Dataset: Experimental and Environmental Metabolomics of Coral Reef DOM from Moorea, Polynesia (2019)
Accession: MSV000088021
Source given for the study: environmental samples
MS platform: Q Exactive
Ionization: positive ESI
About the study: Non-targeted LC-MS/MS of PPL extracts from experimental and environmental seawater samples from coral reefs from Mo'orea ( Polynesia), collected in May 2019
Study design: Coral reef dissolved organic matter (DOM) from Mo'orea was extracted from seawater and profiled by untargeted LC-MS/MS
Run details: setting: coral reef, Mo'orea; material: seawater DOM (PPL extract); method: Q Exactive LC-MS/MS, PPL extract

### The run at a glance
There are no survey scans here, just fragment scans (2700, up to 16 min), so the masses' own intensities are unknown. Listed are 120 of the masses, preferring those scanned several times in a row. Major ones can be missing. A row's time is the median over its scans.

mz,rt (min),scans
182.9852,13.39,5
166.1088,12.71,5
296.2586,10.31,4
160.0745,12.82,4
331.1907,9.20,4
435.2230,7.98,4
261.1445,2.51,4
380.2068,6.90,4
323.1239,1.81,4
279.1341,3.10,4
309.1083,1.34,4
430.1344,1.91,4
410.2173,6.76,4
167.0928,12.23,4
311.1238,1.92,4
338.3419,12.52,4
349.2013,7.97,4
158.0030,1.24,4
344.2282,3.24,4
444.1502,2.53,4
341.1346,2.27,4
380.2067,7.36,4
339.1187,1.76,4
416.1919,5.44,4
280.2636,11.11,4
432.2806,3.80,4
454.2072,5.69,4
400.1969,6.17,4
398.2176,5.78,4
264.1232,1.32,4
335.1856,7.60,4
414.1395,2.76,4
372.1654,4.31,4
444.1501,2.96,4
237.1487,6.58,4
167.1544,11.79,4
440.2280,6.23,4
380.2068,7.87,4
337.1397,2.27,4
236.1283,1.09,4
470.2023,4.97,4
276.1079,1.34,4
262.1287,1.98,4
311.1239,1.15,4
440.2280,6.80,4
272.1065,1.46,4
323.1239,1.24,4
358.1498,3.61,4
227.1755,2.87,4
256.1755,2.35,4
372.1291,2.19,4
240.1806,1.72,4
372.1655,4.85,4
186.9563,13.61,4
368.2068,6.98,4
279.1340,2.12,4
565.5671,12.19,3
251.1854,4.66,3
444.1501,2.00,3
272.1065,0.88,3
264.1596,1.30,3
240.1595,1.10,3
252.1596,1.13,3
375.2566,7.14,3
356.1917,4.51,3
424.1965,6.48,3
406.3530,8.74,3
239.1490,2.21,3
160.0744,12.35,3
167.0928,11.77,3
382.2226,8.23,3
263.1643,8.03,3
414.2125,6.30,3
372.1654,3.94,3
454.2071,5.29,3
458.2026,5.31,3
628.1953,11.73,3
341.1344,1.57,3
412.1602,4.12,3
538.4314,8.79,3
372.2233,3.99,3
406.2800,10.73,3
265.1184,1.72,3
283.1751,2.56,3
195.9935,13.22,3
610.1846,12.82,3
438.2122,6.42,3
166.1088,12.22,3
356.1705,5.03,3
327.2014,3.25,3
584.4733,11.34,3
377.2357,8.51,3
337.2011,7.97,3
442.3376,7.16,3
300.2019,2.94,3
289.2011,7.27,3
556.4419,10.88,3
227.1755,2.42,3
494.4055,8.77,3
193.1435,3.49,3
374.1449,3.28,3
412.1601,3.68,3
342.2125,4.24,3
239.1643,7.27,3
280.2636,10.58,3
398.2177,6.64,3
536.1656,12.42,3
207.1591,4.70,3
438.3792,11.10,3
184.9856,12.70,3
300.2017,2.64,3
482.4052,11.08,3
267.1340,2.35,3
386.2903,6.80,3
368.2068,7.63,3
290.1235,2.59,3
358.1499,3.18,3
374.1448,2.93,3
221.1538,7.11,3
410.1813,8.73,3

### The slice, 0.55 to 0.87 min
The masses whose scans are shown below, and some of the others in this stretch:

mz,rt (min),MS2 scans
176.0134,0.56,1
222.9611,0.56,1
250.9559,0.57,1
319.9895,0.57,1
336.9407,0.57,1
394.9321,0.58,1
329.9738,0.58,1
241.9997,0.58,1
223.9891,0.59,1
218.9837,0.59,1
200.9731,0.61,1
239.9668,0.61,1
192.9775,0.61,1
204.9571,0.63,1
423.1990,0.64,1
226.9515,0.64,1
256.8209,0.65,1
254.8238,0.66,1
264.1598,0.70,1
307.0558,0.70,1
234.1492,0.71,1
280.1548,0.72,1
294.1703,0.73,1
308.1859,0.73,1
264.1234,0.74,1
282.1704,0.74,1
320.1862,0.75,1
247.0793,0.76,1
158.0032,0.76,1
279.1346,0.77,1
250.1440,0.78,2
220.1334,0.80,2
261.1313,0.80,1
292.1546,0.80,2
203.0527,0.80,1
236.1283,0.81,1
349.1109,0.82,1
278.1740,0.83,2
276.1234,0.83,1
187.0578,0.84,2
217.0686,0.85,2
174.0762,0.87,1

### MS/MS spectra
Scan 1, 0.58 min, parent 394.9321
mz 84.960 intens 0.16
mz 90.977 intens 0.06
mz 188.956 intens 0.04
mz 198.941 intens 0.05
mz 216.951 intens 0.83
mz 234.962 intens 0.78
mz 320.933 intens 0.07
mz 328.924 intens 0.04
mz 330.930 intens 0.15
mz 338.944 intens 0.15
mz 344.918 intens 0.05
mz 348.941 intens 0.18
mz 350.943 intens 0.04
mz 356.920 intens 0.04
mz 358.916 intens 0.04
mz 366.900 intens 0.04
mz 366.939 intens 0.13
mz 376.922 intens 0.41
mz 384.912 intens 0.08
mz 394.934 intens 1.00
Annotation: Reads as inorganic or metal-containing ion. (p = 0.80)

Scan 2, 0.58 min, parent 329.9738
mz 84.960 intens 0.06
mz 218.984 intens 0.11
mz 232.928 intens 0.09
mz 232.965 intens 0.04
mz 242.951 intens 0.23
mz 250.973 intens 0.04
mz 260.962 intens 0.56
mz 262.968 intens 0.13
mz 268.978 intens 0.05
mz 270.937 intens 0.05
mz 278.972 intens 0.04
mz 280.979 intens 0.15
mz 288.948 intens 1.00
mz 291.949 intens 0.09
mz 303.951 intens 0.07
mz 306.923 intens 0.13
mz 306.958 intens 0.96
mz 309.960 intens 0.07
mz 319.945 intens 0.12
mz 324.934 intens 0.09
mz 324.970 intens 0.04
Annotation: Ion formula probably C14H4ClF2NNaO3+. (p = 0.69)

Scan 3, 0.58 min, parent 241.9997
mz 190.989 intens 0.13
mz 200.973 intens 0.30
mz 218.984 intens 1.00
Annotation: Reads as inorganic or metal-containing ion. (p = 0.80)

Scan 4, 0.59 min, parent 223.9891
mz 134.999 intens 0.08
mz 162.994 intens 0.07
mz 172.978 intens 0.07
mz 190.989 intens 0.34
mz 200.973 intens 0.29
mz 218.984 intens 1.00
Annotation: Reads as metal adduct ion. (p = 0.58)

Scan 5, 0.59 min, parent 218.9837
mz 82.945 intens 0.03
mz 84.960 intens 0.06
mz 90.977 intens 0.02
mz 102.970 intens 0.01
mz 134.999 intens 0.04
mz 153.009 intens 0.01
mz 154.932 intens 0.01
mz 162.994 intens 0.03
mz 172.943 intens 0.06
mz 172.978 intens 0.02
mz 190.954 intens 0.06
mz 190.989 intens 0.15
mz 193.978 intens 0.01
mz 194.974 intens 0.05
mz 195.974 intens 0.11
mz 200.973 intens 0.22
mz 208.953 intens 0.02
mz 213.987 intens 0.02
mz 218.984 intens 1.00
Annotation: Reads as inorganic or metal-containing ion. (p = 0.80)

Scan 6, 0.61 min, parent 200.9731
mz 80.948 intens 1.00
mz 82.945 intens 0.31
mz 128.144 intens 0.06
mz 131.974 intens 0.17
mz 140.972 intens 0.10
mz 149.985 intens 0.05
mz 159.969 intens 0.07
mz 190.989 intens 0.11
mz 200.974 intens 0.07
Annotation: Reads as inorganic or metal-containing ion. (p = 0.80)

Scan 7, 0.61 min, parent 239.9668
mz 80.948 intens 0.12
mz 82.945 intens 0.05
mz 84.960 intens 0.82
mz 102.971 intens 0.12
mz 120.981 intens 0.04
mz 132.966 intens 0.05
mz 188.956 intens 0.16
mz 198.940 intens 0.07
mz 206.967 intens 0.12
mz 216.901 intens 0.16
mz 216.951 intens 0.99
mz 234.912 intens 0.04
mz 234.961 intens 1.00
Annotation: Reads as inorganic or metal-containing ion. (p = 0.80)

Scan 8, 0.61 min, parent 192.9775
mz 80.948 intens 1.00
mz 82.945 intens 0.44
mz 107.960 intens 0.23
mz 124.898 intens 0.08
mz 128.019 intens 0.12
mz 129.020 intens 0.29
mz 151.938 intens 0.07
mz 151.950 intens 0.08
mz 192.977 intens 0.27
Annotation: Likely calcium adduct ion: CaC3H4N3O3Na+. A better scan would help confirm this. (p = 0.74)

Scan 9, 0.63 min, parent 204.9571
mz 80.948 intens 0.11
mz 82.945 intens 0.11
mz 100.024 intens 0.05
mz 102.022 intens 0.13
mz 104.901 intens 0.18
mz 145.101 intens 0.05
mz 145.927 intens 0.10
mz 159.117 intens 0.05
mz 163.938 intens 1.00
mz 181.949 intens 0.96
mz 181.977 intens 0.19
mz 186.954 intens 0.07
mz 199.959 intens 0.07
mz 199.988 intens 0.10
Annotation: Reads as inorganic or metal-containing ion. A better scan would help confirm this. (p = 0.78)

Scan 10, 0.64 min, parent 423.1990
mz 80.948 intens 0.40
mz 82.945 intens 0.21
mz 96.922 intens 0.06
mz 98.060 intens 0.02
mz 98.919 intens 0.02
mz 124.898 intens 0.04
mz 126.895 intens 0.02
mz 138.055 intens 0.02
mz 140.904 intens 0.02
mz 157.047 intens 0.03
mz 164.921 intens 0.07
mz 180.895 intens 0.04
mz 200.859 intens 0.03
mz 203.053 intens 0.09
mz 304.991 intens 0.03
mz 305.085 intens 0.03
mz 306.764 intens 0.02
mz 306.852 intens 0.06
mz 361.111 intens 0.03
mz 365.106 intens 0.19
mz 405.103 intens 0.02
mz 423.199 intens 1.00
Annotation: Ion formula probably C20H32NaO8+.

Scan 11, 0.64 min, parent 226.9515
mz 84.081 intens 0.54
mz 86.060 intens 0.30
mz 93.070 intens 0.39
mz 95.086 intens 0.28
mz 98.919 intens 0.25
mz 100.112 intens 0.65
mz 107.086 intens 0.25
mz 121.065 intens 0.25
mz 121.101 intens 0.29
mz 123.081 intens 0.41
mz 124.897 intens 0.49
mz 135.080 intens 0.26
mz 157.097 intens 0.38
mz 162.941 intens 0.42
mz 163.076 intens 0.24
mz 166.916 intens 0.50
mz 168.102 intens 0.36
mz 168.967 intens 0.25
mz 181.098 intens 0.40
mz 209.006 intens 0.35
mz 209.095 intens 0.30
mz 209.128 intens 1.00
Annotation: Reads as salt cluster ion. A better scan would help confirm this. (p = 0.95)

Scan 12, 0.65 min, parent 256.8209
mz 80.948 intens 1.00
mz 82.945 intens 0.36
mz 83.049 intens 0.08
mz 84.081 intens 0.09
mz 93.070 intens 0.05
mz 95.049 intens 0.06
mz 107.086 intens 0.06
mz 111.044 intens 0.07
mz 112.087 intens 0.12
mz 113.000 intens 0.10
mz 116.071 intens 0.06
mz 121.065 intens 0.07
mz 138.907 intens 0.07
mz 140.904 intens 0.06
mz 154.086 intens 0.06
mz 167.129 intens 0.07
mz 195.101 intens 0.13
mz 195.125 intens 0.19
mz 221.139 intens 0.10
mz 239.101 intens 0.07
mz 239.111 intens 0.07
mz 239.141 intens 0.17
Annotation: Reads as inorganic or metal-containing ion. A better scan would help confirm this. (p = 0.78)

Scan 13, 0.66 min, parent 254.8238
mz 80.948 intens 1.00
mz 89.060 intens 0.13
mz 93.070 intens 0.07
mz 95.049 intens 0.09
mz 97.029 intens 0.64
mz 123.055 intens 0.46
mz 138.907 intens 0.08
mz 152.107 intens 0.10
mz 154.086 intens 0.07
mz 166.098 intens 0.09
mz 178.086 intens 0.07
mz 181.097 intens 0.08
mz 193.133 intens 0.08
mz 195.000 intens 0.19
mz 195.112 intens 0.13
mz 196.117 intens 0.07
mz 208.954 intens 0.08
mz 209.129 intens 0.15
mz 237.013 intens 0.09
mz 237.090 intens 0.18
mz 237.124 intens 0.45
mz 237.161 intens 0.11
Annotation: Reads as inorganic or metal-containing ion. A better scan would help confirm this. (p = 0.78)

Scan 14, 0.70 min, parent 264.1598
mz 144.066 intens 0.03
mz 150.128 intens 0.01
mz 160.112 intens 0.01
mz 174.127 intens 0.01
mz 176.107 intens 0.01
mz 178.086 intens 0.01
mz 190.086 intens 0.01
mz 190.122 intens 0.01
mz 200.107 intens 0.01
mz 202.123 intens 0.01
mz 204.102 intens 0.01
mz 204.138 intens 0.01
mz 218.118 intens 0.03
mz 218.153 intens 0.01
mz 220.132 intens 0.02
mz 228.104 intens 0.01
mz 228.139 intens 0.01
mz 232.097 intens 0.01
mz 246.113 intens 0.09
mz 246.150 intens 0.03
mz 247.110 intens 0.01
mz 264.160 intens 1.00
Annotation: The ion is C15H22NO3+. (p = 0.95).
Assigned peaks: 264.160 = C15H22NO3+ precursor; 246.150 = C15H20NO2+ loss of H2O; 228.139 = C15H18NO+ loss of 2 H2O; 218.118 = C13H16NO2+ loss of C2H6O; 204.138 = C13H18NO+ loss of C2H4O2; 204.102 = C12H14NO2+ loss of C3H8O; 202.123 = C13H16NO+ loss of C2H6O2; 200.107 = C13H14NO+; 190.122 = C12H16NO+ loss of C3H6O2; 190.086 = C11H12NO2+ loss of C4H10O; 178.086 = C10H12NO2+ loss of C5H10O; 176.107 = C11H14NO+ loss of C4H8O2; 174.127 = C12H16N+ loss of C3H6O3; 160.112 = C11H14N+; 150.128 = C10H16N+; 144.066 = C6H10NO3+

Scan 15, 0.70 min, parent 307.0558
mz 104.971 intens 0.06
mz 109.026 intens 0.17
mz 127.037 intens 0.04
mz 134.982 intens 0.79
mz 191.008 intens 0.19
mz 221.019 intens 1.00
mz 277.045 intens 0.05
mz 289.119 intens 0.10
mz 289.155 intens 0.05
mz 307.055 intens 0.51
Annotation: C9H17NaO8P+; most likely C9H17O8P as [M+Na]+. No structure assigned. (p = 0.82).
Assigned peaks: 307.055 = C9H17NaO8P+ precursor; 277.045 = C8H15NaO7P+ loss of CH2O; 221.019 = C5H11NaO6P+ loss of C4H6O2; 191.008 = C4H9NaO5P+; 134.982 = CH5NaO4P+; 127.037 = C4H8NaO3+; 109.026 = C4H6NaO2+; 104.971 = H3NaO3P+

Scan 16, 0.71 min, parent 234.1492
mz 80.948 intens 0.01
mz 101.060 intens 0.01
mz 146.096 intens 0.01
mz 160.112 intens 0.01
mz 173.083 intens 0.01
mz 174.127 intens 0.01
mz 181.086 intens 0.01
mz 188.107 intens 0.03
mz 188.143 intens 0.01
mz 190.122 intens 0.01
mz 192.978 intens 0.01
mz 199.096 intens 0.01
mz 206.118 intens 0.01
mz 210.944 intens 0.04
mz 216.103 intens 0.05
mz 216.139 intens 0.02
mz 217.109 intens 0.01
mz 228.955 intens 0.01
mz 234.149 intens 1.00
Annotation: The ion is C14H20NO2+. A better scan would help confirm this.

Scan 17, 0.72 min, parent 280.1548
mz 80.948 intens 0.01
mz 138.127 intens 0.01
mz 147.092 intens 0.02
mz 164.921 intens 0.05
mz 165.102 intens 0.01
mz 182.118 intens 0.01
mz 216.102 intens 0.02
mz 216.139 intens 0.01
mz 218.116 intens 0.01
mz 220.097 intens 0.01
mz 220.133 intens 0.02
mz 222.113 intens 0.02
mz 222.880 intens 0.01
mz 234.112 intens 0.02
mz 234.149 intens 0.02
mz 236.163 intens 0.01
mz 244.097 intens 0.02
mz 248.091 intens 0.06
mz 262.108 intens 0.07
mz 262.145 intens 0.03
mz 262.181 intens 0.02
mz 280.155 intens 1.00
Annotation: The ion is C15H22NO4+. A better scan would help confirm this.

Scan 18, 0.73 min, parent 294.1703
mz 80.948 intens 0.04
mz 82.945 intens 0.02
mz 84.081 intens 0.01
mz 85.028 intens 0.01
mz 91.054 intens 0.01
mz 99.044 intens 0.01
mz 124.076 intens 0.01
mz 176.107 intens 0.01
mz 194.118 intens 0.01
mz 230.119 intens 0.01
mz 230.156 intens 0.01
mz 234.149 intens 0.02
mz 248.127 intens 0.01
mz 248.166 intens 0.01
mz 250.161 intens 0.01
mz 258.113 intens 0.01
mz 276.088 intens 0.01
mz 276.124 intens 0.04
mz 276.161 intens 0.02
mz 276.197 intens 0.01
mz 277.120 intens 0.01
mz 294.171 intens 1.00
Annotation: The ion is C16H24NO4+. A better scan would help confirm this.

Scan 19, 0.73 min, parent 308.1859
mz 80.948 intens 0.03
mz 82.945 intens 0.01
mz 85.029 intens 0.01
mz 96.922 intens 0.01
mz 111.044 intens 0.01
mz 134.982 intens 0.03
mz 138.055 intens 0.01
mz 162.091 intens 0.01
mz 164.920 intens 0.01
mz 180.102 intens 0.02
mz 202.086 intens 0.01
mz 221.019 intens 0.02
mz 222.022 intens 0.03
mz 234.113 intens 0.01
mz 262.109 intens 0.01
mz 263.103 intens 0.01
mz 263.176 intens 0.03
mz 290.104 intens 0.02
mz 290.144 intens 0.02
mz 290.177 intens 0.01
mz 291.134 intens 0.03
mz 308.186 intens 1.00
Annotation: The ion is C17H26NO4+. A better scan would help confirm this.

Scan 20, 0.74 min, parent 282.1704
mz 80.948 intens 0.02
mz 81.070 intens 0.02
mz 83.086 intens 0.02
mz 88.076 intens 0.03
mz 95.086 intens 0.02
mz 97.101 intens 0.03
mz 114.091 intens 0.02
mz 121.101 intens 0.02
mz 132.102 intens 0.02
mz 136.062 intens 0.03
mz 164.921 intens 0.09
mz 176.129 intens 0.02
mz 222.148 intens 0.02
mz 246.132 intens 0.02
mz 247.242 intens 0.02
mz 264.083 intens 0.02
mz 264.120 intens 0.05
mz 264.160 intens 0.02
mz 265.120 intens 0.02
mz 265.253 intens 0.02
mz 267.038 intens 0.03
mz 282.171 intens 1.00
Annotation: The ion is C15H24NO4+. A better scan would help confirm this.

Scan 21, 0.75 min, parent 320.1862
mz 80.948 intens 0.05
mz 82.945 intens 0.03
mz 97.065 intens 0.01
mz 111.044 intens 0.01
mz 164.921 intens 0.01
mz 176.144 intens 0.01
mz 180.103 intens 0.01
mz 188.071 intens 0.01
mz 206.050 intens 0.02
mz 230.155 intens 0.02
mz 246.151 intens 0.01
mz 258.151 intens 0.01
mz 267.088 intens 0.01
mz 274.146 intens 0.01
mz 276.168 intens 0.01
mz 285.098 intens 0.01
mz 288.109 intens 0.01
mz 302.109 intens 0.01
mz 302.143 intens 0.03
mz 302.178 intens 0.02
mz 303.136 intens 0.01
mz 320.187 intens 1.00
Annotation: Ion formula probably C18H26NO4+. A better scan would help confirm this.

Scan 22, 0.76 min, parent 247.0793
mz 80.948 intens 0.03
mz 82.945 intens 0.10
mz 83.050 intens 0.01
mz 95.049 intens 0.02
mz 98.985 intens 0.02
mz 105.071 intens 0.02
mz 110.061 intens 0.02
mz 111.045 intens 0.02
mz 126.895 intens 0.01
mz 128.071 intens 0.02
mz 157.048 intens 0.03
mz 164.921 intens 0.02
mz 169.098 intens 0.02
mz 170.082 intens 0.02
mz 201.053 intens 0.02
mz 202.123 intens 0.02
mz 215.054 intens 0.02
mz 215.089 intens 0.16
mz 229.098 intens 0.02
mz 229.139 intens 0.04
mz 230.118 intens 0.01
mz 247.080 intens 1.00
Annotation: Ion formula probably C8H16NaO7+.

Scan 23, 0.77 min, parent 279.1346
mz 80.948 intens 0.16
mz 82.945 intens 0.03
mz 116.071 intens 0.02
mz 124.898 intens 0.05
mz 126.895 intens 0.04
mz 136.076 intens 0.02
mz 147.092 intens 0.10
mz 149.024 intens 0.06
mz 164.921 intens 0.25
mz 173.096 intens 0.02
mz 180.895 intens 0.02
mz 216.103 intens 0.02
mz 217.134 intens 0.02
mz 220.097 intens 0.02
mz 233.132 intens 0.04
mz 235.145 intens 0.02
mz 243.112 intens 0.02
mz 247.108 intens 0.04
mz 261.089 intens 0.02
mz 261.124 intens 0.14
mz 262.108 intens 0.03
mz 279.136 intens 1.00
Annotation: The ion is C14H19N2O4+. A better scan would help confirm this.

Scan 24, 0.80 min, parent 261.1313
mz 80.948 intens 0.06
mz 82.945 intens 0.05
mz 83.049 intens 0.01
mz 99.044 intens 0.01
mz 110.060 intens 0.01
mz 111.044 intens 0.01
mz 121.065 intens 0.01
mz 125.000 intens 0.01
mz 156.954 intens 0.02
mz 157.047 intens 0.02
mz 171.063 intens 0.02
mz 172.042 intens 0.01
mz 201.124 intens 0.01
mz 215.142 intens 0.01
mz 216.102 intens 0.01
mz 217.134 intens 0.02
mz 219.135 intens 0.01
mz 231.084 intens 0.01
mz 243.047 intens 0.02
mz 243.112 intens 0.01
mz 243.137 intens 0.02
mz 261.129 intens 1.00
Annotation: Small ions: 121.065 C8H9O+, 110.060 C6H8NO+, 99.044 C5H7O2+, 83.049 C5H7O+. Formula: undetermined. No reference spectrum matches.

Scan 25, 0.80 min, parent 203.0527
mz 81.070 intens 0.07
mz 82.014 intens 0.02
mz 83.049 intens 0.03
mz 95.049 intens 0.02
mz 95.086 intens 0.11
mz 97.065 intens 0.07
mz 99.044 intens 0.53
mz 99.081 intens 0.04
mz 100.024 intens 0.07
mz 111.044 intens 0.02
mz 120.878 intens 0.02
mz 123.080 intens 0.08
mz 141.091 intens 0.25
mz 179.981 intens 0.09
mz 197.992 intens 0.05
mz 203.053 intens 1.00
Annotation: Ion formula probably C6H12NaO6+. (p = 0.65).
Assigned peaks: 203.053 = C6H12NaO6+ precursor; 111.044 = C6H7O2+; 99.044 = C5H7O2+; 95.049 = C6H7O+; 83.049 = C5H7O+

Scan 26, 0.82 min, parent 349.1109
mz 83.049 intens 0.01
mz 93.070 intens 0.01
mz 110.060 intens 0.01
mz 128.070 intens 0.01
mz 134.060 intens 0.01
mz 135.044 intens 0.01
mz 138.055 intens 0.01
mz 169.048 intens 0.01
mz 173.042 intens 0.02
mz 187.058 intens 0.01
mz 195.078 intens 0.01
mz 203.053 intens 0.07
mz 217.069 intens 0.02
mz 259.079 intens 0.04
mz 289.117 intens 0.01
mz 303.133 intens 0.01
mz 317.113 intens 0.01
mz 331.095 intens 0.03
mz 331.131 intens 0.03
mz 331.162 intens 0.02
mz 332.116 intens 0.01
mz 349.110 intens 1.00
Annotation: C12H22NaO10+; most likely C12H22O10 as [M+Na]+. No structure assigned. (p = 0.85).
Assigned peaks: 349.110 = C12H22NaO10+ precursor; 259.079 = C9H16NaO7+ loss of C3H6O3; 217.069 = C7H14NaO6+; 203.053 = C6H12NaO6+; 187.058 = C6H12NaO5+; 173.042 = C5H10NaO5+; 169.048 = C6H10NaO4+; 135.044 = C8H7O2+; 93.070 = C7H9+; 83.049 = C5H7O+

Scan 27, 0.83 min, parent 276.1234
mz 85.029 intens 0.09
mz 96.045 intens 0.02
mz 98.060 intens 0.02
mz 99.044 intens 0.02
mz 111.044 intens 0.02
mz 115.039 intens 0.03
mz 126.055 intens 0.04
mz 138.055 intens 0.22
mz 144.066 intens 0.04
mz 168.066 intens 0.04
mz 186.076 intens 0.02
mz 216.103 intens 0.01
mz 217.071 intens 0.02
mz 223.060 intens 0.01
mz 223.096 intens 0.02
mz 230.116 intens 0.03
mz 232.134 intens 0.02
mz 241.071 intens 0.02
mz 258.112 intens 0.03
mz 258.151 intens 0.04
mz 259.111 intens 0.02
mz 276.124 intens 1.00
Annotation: The ion is C15H18NO4+. (p = 1.00).
Assigned peaks: 276.124 = C15H18NO4+ precursor; 258.112 = C15H16NO3+ loss of H2O; 232.134 = C14H18NO2+ loss of CO2; 223.096 = C12H15O4+ loss of C3H3N; 216.103 = C13H14NO2+ loss of C2H4O2; 186.076 = C8H12NO4+ loss of C7H6; 168.066 = C8H10NO3+; 144.066 = C6H10NO3+; 138.055 = C7H8NO2+; 126.055 = C6H8NO2+; 115.039 = C5H7O3+; 111.044 = C6H7O2+; 99.044 = C5H7O2+; 98.060 = C5H8NO+; 96.045 = C5H6NO+; 85.029 = C4H5O2+

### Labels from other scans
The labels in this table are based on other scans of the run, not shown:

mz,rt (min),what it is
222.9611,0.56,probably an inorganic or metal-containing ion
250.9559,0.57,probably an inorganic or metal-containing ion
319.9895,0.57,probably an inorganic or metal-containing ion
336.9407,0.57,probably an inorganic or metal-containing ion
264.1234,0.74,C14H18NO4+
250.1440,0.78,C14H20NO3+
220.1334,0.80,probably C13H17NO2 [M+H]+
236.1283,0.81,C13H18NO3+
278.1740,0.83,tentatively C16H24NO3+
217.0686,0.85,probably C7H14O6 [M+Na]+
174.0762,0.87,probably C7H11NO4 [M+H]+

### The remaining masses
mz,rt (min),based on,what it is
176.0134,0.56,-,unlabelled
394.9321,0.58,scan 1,probably an inorganic or metal-containing ion
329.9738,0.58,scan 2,tentatively C14H4ClF2NNaO3+
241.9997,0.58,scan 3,probably an inorganic or metal-containing ion
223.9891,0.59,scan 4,probably a metal adduct ion
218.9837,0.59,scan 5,probably an inorganic or metal-containing ion
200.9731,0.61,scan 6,probably an inorganic or metal-containing ion
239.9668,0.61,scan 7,probably an inorganic or metal-containing ion
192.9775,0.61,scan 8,probably a calcium adduct ion
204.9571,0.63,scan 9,probably an inorganic or metal-containing ion
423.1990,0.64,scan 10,tentatively C20H32NaO8+
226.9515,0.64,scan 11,probably a salt cluster ion
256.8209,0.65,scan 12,probably an inorganic or metal-containing ion
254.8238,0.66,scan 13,probably an inorganic or metal-containing ion
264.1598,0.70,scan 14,C15H22NO3+
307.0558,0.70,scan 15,probably C9H17O8P [M+Na]+
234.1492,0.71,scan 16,probably C14H20NO2+
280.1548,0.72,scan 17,probably C15H22NO4+
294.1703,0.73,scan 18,probably C16H24NO4+
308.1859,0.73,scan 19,probably C17H26NO4+
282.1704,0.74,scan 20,probably C15H24NO4+
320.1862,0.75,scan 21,tentatively C18H26NO4+
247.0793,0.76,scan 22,tentatively C8H16NaO7+
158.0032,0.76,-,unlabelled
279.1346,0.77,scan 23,probably C14H19N2O4+
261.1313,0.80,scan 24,unlabelled
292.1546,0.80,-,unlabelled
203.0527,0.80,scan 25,tentatively C6H12NaO6+
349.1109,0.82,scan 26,probably C12H22O10 [M+Na]+
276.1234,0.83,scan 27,C15H18NO4+
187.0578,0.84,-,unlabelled